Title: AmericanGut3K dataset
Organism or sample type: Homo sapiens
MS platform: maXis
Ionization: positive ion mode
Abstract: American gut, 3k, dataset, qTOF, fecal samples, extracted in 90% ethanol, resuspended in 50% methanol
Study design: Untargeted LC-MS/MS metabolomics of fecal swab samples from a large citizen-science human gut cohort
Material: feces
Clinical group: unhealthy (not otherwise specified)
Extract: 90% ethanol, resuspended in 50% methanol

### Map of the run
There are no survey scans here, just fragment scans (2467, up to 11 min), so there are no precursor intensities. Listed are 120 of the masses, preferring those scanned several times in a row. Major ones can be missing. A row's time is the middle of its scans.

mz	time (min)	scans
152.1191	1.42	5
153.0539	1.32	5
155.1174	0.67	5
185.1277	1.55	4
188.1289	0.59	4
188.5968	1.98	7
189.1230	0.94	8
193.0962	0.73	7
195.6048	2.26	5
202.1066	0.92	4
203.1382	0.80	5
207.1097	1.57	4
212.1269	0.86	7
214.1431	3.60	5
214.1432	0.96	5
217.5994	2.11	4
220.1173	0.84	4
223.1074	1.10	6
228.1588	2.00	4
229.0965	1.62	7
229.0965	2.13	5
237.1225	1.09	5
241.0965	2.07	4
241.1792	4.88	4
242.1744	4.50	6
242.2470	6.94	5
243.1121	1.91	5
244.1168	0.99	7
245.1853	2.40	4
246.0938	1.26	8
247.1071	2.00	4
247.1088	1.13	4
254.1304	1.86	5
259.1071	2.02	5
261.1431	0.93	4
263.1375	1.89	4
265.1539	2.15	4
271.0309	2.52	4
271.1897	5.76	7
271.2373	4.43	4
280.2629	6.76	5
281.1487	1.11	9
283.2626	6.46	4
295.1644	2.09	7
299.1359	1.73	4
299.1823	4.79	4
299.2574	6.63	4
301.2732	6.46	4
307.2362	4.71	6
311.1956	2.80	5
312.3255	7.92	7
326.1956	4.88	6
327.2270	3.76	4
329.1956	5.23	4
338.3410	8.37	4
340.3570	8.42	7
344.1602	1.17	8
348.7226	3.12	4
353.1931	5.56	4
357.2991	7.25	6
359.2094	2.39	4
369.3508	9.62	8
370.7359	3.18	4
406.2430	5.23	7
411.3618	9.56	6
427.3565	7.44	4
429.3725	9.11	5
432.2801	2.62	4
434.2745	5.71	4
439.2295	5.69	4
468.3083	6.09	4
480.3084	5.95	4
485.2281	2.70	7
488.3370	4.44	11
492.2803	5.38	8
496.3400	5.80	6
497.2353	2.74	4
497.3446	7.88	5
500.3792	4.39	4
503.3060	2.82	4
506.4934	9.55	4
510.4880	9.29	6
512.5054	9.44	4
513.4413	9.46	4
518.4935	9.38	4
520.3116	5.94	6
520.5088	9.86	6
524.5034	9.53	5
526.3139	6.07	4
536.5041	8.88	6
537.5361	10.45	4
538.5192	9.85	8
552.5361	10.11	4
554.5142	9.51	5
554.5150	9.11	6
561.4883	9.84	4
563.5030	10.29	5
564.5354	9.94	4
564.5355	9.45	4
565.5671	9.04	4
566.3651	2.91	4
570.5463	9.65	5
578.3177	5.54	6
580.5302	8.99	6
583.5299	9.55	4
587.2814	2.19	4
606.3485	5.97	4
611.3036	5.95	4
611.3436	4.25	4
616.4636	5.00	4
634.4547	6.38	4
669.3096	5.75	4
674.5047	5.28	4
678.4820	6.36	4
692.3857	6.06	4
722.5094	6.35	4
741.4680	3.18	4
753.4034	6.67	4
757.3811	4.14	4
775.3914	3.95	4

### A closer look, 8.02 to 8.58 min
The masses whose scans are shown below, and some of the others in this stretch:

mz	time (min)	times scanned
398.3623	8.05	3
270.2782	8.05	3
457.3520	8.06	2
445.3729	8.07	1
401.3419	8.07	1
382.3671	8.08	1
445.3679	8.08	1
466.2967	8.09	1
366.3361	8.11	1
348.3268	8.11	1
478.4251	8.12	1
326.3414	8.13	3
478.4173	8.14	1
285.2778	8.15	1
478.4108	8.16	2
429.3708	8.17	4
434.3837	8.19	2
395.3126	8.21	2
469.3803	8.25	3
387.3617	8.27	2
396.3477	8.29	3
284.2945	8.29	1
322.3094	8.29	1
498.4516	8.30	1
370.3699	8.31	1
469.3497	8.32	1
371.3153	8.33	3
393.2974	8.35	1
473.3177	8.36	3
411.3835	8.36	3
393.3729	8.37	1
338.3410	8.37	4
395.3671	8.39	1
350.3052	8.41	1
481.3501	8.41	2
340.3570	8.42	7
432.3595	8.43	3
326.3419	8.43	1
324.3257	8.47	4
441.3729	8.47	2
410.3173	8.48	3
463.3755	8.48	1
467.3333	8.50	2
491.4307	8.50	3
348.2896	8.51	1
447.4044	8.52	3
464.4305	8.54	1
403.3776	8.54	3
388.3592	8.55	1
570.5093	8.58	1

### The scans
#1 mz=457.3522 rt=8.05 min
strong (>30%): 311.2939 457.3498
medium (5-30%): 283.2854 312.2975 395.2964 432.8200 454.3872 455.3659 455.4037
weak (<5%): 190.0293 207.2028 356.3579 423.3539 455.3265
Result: Ion formula C26H49O6+; adduct and structure open. Estimated probability 0.91.
Fragment ions:
  457.3498 C26H49O6+ precursor
  311.2939 C20H39O2+

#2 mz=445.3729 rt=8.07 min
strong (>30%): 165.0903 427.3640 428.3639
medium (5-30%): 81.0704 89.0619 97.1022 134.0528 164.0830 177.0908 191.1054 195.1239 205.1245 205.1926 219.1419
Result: Small ions: 81.0704 C6H9+.

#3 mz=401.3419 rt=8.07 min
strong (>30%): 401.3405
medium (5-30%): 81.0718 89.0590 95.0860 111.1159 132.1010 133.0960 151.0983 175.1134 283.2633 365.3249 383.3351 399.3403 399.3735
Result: C27H45O2+; most likely C27H44O2 as [M+H]+. No structure assigned.

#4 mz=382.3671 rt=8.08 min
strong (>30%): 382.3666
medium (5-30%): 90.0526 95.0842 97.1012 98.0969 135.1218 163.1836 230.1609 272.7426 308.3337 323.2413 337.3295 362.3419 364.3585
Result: Ion formula C24H48NO2+; adduct and structure open.

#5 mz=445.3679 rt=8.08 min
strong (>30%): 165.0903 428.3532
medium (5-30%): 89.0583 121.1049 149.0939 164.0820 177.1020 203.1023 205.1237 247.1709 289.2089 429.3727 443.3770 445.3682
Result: Ion formula probably C29H49O3+.

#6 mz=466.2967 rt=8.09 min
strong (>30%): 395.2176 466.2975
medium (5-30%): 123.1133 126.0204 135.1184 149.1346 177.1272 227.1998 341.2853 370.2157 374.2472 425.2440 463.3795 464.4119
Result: Ion formula probably C26H44NO4S+.

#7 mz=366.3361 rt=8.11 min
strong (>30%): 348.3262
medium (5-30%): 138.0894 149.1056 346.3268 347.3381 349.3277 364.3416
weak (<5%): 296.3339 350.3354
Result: C23H44NO2+; most likely C23H43NO2 as [M+H]+. No structure assigned. Estimated probability 0.74.
Fragment ions:
  348.3262 C23H42NO+ (H2O lost)

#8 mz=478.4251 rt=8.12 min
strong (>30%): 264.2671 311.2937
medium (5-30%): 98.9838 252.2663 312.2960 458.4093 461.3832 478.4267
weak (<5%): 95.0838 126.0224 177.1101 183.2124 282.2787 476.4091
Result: ceramide; Cer 18:1;O2/12:2; C30H55NO3; [M+H]+.
Fragment ions:
  478.4267 C30H56NO3+ precursor
  311.2937 C20H39O2+
  282.2787 C18H36NO+
  264.2671 C18H34N+

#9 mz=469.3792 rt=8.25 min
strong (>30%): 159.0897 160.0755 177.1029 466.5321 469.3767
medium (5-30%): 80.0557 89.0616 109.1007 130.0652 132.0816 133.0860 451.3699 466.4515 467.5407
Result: Ion formula C30H49N2O2+; adduct and structure open.

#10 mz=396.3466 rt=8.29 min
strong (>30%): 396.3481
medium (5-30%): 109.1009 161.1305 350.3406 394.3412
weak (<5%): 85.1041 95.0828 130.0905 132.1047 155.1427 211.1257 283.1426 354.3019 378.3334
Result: Ion formula C24H46NO3+; adduct and structure open.

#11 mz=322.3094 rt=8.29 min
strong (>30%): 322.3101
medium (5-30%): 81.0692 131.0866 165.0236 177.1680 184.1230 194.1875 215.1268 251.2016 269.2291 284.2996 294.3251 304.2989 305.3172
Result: Ion formula probably C21H40NO+. This ion alone may not settle the call.

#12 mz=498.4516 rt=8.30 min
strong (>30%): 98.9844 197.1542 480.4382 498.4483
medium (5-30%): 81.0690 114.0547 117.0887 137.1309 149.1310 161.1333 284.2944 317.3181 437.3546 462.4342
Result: Ion formula C30H60NO4+; adduct and structure open.

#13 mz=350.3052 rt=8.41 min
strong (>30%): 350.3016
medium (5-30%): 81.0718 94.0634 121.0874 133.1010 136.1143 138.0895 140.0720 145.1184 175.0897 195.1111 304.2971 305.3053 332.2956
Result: Small ions: 133.1010 C10H13+.

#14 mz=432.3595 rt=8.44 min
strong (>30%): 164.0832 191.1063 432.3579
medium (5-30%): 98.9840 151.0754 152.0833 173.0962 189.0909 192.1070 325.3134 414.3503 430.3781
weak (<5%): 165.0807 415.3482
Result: Small ions: 151.0754 C9H11O2+. Formula candidates: C24H51NO3P+, score 0.43; C26H46N3O2+, score 0.12.

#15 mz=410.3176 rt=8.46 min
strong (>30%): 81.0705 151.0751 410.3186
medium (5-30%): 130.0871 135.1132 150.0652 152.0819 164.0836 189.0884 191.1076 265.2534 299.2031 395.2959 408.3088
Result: No annotation.

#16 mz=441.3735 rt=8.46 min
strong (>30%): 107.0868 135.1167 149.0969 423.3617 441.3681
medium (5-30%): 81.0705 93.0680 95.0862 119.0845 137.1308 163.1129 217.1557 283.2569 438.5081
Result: Losses from the precursor: H2O to 423.3617. Small ions: 135.1167 C10H15+, 119.0845 C9H11+, 81.0705 C6H9+.

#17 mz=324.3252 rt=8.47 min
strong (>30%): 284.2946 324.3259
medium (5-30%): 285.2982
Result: Ion formula probably C21H42NO+. A better scan would help confirm this. Estimated probability 0.78.
Fragment ions:
  324.3259 C21H42NO+ precursor
  284.2946 C18H38NO+ (C3H4 lost)

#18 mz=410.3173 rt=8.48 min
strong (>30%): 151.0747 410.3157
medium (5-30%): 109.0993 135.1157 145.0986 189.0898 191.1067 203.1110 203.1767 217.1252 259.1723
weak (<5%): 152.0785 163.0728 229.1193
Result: Small ions: 135.1157 C10H15+.

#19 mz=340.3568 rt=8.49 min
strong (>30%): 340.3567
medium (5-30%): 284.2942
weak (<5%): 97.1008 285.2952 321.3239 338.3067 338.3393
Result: [M+H]+ of C22H45NO; a weak lead is N-butyloctadecanamide, CCCCCCCCCCCCCCCCCC(=O)NCCCC or something close to it. Estimated probability 0.51.
Fragment ions:
  340.3567 C22H46NO+ precursor
  284.2942 C18H38NO+ (C4H8 lost)
  97.1008 C7H13+
Candidates for C22H45NO [M+H]+, with the chance of each:
  0.12 N-butyloctadecanamide, CCCCCCCCCCCCCCCCCC(=O)NCCCC
  0.88 not listed

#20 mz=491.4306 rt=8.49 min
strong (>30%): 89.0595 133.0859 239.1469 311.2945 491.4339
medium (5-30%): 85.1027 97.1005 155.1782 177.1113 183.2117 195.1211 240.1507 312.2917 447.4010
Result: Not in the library, but it fragments like Laureth-5 (CCCCCCCCCCCCOCCOCCOCCOCCOCCO) offset by +84.0939 = +C6H12. (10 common, 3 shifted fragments) That gives C28H58O6 ([M+H]+). Suggests C6H12 more (longer chain). Treat the relationship as a lead only.
Fragment ions:
  491.4339 C28H59O6+ precursor
  239.1469 C10H23O6+
  155.1782 C11H23+
  97.1005 C7H13+

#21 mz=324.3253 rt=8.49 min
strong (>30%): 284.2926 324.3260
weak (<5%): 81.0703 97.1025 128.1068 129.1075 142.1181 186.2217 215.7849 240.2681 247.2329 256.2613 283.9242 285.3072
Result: Ion formula probably C21H42NO+. Estimated probability 0.80.
Fragment ions:
  324.3260 C21H42NO+ precursor
  284.2926 C18H38NO+ (C3H4 lost)
  240.2681 C16H34N+ (C5H8O lost)
  186.2217 C12H28N+
  128.1068 C7H14NO+
  81.0703 C6H9+

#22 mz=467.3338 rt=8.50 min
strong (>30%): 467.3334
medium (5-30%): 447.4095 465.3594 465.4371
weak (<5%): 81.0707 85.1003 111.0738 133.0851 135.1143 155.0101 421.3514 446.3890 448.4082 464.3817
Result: Ion formula probably C27H47O6+. A better scan would help confirm this.

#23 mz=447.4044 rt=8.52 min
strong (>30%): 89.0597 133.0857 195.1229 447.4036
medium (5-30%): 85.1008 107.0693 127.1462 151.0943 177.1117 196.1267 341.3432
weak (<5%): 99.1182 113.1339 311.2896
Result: C26H55O5+; most likely C26H54O5 as [M+H]+. No structure assigned. Estimated probability 0.95.
Fragment ions:
  447.4036 C26H55O5+ precursor
  195.1229 C8H19O5+
  107.0693 C4H11O3+
  85.1008 C6H13+
Candidates for C26H54O5 [M+H]+, with the chance of each:
  0.49 2-[2-[2-(2-octadecoxyethoxy)ethoxy]ethoxy]ethanol, CCCCCCCCCCCCCCCCCCOCCOCCOCCOCCO
  0.51 not listed

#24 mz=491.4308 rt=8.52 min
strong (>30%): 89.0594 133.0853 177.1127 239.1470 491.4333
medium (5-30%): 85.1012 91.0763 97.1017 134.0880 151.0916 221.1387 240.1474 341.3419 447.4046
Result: Formula candidates: C28H59O6+, score 0.60. The first would be C28H58O6 as [M+H]+. If C28H59O6+: assigned ions: 447.4046 C26H55O5+, 341.3419 C22H45O2+, 239.1470 C10H23O6+, 97.1017 C7H13+, 85.1012 C6H13+.

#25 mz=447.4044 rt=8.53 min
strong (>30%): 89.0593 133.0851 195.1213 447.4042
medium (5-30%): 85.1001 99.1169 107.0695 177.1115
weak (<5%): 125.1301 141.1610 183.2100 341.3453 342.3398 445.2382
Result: Ion formula C26H55O5+; adduct and structure open. Estimated probability 0.96.
Fragment ions:
  447.4042 C26H55O5+ precursor
  195.1213 C8H19O5+
  183.2100 C13H27+
  107.0695 C4H11O3+
  99.1169 C7H15+
  85.1001 C6H13+

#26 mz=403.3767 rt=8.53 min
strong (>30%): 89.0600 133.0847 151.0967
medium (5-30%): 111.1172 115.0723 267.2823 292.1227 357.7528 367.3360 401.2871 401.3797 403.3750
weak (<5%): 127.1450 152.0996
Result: [M+H]+ of C24H50O4; a weak lead is 2-[2-(2-octadecoxyethoxy)ethoxy]ethanol, CCCCCCCCCCCCCCCCCCOCCOCCOCCO or something close to it. Estimated probability 0.63. Likely class: Organooxygen compounds.
Fragment ions:
  403.3750 C24H51O4+ precursor
  151.0967 C6H15O4+
  111.1172 C8H15+

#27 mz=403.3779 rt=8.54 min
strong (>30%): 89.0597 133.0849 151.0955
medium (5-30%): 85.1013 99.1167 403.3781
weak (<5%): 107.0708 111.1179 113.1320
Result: [M+H]+ of C24H50O4; a weak lead is 2-[2-(2-octadecoxyethoxy)ethoxy]ethanol, CCCCCCCCCCCCCCCCCCOCCOCCOCCO or something close to it. Estimated probability 0.56.
Fragment ions:
  403.3781 C24H51O4+ precursor
  151.0955 C6H15O4+
  99.1167 C7H15+
  85.1013 C6H13+

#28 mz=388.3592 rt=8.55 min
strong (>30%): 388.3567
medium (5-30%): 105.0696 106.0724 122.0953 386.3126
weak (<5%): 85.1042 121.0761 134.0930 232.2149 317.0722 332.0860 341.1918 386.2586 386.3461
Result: Ion formula C26H46NO+; adduct and structure open. A better scan would help confirm this.

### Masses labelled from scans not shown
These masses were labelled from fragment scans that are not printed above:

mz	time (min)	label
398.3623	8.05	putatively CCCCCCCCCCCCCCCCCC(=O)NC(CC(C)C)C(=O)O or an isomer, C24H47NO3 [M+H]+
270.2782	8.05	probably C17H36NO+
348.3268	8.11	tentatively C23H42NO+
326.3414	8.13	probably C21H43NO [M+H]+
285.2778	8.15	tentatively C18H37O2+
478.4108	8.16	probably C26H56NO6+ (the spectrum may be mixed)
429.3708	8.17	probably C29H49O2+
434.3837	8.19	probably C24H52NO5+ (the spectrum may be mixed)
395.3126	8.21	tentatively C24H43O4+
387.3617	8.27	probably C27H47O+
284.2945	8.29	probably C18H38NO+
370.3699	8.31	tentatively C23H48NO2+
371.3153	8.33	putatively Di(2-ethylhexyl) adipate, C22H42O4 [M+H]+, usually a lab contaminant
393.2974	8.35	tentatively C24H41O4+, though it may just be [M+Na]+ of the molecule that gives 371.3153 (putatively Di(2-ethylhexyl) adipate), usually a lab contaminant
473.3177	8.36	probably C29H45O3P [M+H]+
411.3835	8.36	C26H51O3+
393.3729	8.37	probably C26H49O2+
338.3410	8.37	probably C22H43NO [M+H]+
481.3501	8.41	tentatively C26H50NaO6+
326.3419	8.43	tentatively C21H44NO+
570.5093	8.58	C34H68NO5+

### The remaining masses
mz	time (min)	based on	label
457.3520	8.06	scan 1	C26H49O6+
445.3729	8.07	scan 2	unknown
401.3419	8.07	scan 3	probably C27H44O2 [M+H]+
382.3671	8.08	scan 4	probably C24H48NO2+
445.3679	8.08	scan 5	tentatively C29H49O3+
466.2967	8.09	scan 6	tentatively C26H44NO4S+
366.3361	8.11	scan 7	probably C23H43NO2 [M+H]+
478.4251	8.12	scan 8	Cer 18:1;O2/12:2, C30H55NO3 [M+H]+
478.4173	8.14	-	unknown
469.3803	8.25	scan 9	probably C30H49N2O2+
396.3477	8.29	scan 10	probably C24H46NO3+
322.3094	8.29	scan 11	tentatively C21H40NO+
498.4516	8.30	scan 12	probably C30H60NO4+
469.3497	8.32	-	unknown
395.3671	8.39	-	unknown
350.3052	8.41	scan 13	unknown
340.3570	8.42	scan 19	tentatively N-butyloctadecanamide or an isomer, C22H45NO [M+H]+
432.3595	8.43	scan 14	unknown
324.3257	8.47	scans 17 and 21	tentatively C21H42NO+
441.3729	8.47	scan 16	unknown
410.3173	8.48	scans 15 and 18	unknown
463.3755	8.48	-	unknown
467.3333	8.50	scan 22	tentatively C27H47O6+
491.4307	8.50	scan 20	probably C28H58O6 [M+H]+
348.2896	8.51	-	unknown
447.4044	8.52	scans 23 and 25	probably C26H54O5 [M+H]+
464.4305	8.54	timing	probably [M+NH4]+ of the molecule that gives 447.4044 (C26H54O5)
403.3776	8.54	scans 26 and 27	tentatively 2-[2-(2-octadecoxyethoxy)ethoxy]ethanol or an isomer, C24H50O4 [M+H]+, usually a lab contaminant
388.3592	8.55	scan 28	probably C26H46NO+

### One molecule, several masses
- At 8.52 min, 2 masses probably come from one molecule, C26H54O5: 447.4044 [M+H]+ and 464.4305 [M+NH4]+.